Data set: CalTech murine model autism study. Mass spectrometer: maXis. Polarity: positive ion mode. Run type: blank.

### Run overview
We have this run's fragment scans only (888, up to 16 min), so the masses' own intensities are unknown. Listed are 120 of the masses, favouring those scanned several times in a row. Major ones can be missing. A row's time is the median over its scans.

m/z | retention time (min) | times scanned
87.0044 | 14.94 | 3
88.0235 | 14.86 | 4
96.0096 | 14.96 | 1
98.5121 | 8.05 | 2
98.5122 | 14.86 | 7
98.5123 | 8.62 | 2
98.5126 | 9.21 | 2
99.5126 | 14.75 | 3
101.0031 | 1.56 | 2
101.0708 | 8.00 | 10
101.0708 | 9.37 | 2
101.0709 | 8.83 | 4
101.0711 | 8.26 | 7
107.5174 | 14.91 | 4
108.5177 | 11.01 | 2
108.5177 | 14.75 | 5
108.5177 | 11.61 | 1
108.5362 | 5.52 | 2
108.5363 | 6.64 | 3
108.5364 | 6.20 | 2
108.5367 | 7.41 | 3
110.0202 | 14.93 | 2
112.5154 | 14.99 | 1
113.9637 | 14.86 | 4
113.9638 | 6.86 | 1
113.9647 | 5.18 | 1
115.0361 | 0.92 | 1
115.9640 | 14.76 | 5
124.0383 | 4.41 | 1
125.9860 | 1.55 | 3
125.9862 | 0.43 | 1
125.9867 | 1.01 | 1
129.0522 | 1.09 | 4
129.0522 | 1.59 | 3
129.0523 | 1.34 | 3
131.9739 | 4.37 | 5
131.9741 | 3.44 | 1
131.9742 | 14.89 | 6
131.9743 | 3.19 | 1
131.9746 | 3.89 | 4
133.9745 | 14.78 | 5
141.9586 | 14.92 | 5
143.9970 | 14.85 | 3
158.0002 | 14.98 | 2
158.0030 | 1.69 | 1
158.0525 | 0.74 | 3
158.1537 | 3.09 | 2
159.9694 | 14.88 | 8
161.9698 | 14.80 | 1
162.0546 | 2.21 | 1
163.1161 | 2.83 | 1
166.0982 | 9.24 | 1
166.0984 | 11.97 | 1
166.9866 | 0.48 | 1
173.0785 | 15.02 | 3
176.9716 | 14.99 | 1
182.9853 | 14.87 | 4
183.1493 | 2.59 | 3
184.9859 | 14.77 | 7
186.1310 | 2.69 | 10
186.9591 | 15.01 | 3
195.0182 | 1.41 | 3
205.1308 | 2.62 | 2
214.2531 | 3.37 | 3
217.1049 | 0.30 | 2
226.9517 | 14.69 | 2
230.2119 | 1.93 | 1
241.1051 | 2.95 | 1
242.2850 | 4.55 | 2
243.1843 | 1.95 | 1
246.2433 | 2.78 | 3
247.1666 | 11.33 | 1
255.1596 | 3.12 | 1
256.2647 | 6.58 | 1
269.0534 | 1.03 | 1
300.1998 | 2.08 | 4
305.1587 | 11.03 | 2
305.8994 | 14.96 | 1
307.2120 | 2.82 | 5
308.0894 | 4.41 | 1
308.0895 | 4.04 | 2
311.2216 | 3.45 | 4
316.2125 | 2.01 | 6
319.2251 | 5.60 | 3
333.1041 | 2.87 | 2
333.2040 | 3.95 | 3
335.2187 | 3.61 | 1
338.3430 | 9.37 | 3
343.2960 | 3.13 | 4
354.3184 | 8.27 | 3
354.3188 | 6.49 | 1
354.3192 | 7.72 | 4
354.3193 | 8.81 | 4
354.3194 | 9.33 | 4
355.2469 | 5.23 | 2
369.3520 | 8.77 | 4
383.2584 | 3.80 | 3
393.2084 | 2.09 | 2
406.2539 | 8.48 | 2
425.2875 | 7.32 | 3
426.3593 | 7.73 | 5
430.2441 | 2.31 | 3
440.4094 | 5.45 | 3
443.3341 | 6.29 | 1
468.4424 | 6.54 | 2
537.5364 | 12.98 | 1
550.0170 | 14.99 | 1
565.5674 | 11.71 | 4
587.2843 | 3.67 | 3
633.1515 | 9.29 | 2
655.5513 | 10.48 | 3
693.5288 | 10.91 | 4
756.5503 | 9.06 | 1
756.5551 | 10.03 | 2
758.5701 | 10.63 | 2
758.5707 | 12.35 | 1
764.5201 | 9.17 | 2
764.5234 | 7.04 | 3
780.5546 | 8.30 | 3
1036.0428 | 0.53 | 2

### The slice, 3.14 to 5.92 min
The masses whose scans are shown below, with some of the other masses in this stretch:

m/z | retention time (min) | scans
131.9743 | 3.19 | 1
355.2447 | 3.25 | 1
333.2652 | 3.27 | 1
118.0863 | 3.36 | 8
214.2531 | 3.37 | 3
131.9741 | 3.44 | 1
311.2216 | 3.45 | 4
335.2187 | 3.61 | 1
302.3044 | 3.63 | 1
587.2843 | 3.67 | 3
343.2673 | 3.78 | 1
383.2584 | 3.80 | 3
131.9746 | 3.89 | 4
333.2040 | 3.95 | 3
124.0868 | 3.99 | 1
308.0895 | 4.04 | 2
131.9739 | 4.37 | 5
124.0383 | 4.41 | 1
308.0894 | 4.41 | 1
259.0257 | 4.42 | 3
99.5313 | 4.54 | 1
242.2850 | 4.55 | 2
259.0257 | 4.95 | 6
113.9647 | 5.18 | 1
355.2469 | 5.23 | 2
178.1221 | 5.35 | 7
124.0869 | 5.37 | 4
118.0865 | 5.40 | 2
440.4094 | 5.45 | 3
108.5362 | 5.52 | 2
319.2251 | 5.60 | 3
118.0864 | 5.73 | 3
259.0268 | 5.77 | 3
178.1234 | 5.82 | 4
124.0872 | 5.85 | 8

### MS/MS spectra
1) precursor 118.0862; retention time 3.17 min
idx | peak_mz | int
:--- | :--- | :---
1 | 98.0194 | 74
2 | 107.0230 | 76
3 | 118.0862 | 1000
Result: Tentative composition C5H12NO2+. A better scan would help confirm this.

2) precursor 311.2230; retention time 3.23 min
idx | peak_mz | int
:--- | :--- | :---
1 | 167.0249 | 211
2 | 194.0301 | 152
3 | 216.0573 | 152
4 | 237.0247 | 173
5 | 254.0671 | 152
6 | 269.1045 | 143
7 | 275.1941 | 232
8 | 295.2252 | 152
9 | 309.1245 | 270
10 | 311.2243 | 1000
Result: No confident formula. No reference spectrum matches.

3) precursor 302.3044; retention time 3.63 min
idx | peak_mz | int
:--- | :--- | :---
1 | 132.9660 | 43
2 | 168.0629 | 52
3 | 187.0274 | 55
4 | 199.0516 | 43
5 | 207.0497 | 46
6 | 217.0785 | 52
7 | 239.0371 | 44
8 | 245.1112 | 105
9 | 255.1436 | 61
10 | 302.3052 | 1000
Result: Tentative composition C18H40NO2+. A better scan would help confirm this.

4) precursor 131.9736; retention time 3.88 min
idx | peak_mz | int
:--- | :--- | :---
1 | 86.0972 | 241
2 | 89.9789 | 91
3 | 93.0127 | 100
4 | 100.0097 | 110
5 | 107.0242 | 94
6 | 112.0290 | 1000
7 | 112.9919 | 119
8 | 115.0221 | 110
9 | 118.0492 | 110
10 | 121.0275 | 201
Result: No confident formula. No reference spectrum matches.

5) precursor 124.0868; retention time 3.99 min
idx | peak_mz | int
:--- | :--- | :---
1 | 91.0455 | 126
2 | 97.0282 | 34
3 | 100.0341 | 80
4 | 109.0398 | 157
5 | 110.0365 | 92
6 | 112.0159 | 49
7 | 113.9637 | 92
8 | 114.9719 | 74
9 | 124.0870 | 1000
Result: Tentative composition C6H10N3+.

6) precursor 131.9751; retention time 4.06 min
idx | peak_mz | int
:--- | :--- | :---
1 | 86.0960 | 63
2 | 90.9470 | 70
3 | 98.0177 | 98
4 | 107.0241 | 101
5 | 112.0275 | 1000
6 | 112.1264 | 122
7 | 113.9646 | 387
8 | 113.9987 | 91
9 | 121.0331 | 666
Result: Precursor loses H2O to 113.9646. No confident formula. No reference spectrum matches.

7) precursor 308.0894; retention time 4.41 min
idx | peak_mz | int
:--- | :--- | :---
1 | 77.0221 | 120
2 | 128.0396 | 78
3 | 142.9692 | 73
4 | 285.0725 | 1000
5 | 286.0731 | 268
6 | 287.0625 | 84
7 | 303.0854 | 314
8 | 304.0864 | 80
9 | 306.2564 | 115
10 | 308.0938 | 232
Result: By mass alone: 77.0221 C2H5O3+. No confident formula. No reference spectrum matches.

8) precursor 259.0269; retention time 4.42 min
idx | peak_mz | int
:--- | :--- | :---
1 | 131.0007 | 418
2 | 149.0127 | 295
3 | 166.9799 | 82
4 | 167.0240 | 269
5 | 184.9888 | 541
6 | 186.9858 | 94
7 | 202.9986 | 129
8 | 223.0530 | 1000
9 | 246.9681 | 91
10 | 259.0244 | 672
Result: Probably not a sample metabolite as such: iron adduct ion, FeC9H15O5+. A better scan would help confirm this.

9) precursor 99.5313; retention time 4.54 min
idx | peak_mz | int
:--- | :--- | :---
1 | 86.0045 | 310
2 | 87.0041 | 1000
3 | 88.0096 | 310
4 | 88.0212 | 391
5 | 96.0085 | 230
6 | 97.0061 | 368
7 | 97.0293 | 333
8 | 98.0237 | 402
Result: No confident formula. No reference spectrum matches.

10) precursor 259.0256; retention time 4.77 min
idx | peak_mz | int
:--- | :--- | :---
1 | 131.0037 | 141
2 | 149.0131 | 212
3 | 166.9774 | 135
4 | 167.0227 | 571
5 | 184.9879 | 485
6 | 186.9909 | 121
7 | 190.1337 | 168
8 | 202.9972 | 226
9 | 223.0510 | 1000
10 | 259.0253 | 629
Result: Probably not a sample metabolite as such: iron adduct ion, FeC9H15O5+. A better scan would help confirm this.

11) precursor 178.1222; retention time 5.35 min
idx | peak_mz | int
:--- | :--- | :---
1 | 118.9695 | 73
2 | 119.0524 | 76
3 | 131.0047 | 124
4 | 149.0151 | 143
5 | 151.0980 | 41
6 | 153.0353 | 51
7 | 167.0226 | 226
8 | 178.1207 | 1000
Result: Tentative composition C11H16NO+.

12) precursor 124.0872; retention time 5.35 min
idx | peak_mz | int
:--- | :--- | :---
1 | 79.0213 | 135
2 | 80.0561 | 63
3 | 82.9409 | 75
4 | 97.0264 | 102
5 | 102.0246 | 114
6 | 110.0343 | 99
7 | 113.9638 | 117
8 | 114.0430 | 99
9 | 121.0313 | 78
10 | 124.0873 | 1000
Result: Tentative composition C6H10N3+. A better scan would help confirm this.

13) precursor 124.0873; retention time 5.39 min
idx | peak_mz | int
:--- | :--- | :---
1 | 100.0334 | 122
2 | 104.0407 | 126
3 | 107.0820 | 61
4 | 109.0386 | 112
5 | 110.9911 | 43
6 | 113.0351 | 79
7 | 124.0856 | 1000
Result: Tentative composition C6H10N3+. A better scan would help confirm this.

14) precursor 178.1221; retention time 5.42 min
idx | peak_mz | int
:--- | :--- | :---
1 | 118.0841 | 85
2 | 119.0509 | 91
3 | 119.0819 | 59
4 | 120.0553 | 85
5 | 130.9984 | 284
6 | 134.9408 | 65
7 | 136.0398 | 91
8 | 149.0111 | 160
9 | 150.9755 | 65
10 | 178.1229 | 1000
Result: Tentative composition C11H16NO+. A better scan would help confirm this.

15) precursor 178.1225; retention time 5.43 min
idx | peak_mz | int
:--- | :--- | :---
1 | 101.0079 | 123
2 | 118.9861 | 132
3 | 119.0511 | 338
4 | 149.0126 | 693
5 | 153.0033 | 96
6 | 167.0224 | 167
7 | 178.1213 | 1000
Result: Tentative composition C11H16NO+. A better scan would help confirm this. Some main peaks are unassigned, so the spectrum may be mixed.

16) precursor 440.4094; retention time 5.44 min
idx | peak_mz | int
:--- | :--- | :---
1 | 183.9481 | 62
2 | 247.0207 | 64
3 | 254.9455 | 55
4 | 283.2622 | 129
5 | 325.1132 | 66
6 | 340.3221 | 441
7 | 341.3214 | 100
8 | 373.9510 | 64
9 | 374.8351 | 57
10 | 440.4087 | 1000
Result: Tentative composition C27H54NO3+.

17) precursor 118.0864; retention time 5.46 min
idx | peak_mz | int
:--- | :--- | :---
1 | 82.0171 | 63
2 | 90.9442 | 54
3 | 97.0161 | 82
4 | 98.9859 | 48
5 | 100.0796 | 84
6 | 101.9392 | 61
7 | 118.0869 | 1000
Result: The ion is C5H12NO2+.

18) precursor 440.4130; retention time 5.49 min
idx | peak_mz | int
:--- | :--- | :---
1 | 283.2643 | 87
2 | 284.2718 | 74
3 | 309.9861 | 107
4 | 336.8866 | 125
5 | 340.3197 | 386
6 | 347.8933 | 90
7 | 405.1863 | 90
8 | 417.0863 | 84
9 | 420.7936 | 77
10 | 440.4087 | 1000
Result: Tentative composition C27H54NO3+. A better scan would help confirm this.

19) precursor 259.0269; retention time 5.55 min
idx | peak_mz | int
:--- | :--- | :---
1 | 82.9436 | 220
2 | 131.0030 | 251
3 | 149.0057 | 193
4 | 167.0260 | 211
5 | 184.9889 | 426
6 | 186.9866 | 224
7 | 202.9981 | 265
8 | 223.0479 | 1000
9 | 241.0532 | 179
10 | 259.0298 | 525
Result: Tentative formulas, best first: C13H8ClN2O2+, score 0.15. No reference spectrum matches.

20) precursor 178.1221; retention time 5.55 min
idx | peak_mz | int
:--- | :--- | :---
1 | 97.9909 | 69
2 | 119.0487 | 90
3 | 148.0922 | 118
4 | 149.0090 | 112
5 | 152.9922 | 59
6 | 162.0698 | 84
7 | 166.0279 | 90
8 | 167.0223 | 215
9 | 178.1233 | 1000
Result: The ion is C11H16NO+. A better scan would help confirm this.

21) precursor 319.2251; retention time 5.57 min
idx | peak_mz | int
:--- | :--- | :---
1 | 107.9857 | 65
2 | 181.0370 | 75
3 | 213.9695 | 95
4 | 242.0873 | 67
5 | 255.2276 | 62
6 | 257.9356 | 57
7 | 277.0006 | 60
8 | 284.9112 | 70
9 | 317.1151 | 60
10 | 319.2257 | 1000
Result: Tentative composition C20H31O3+. A better scan would help confirm this.

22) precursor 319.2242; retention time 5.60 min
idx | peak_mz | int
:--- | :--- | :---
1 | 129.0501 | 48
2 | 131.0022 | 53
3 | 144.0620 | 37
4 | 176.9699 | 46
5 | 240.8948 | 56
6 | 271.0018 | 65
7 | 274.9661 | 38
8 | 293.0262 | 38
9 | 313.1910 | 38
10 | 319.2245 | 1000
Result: Tentative composition C20H31O3+. A better scan would help confirm this.

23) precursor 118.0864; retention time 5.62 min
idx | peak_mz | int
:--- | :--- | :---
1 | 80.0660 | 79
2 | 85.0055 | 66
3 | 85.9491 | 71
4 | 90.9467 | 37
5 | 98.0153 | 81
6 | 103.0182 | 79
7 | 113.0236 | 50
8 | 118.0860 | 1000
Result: Tentative composition C5H12NO2+.

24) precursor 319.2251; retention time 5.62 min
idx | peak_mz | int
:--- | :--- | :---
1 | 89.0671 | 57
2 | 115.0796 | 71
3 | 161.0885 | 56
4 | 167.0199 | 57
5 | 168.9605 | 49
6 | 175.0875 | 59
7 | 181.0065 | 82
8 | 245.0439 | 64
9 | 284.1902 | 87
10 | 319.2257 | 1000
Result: Tentative composition C20H31O3+. A better scan would help confirm this.

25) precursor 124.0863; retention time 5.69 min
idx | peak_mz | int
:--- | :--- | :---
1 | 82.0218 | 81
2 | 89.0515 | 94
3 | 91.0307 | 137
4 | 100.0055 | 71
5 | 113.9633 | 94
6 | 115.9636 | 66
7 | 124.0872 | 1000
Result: Tentative composition C6H10N3+. A better scan would help confirm this.

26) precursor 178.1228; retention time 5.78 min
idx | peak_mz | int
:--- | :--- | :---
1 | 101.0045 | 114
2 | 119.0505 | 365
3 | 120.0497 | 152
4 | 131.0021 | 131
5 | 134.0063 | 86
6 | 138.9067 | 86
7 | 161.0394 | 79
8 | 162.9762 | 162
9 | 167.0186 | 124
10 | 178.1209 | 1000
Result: The ion is C11H16NO+. A better scan would help confirm this.

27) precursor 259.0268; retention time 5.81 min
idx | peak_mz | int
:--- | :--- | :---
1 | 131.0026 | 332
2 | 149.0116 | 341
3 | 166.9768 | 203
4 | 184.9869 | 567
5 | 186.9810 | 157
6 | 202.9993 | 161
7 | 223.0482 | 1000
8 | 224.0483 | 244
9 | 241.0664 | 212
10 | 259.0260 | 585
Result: No confident formula. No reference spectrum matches.

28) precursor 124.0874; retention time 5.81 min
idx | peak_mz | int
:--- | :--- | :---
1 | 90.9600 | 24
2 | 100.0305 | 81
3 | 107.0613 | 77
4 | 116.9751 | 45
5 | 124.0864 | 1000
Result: Tentative composition C6H10N3+. A better scan would help confirm this.

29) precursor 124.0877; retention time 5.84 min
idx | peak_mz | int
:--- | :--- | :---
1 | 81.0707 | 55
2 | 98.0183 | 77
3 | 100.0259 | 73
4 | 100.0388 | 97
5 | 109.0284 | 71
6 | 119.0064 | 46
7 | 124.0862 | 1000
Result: Tentative composition C6H10N3+. A better scan would help confirm this.

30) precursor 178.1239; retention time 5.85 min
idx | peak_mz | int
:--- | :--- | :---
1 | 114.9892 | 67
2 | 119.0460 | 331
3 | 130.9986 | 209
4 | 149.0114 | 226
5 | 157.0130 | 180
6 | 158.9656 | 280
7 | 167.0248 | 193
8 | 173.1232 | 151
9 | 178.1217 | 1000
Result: The ion is C11H16NO+. A better scan would help confirm this. Some main peaks are unassigned, so the spectrum may be mixed.

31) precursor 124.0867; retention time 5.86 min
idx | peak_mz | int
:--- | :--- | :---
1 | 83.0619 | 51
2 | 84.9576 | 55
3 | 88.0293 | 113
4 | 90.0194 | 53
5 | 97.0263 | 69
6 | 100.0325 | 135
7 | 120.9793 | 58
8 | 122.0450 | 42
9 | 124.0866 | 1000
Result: Tentative composition C6H10N3+. A better scan would help confirm this.

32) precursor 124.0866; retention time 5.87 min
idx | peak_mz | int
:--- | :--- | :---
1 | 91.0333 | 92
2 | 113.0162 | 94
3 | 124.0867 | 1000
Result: Tentative composition C6H10N3+. A better scan would help confirm this.

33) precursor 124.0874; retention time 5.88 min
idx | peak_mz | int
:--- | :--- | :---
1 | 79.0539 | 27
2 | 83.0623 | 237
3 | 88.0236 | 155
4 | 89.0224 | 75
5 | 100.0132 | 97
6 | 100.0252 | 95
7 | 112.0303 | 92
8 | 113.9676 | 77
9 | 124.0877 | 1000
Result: Tentative composition C6H10N3+. A better scan would help confirm this.

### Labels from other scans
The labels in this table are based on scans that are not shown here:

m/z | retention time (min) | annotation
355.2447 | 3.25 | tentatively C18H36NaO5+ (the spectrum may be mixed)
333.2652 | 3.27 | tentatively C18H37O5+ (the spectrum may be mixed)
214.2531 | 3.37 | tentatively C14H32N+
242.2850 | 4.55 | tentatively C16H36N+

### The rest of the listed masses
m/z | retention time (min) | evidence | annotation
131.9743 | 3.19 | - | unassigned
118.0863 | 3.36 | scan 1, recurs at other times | tentatively C5H12NO2+ (perhaps background, or a peak's tail)
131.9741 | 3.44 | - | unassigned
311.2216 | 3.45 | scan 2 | unassigned
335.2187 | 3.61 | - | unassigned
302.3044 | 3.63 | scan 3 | tentatively C18H40NO2+
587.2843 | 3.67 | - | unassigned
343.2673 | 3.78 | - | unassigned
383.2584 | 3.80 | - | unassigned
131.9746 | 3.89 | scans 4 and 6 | unassigned
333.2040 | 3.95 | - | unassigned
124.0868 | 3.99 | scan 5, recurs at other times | tentatively C6H10N3+ (perhaps background, or a peak's tail)
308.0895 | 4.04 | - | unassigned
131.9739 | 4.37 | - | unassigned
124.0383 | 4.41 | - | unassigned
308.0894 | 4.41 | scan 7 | unassigned
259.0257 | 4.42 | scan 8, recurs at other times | probably an iron adduct ion (perhaps background, or a peak's tail)
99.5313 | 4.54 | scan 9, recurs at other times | unassigned (perhaps background, or a peak's tail)
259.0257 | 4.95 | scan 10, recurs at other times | probably an iron adduct ion (perhaps background, or a peak's tail)
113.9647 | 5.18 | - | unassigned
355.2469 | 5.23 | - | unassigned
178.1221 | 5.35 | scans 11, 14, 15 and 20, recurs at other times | tentatively C11H16NO+ (perhaps background, or a peak's tail)
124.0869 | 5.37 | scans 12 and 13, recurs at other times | tentatively C6H10N3+ (perhaps background, or a peak's tail)
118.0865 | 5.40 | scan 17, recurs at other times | probably C5H12NO2+ (perhaps background, or a peak's tail)
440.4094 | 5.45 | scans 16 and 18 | tentatively C27H54NO3+
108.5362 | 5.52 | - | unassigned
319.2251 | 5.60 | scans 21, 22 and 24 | tentatively C20H31O3+
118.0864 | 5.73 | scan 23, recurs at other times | tentatively C5H12NO2+ (perhaps background, or a peak's tail)
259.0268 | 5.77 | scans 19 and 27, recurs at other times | unassigned (perhaps background, or a peak's tail)
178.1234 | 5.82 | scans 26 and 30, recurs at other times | probably C11H16NO+ (perhaps background, or a peak's tail)
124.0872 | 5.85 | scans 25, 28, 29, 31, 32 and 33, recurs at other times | tentatively C6H10N3+ (perhaps background, or a peak's tail)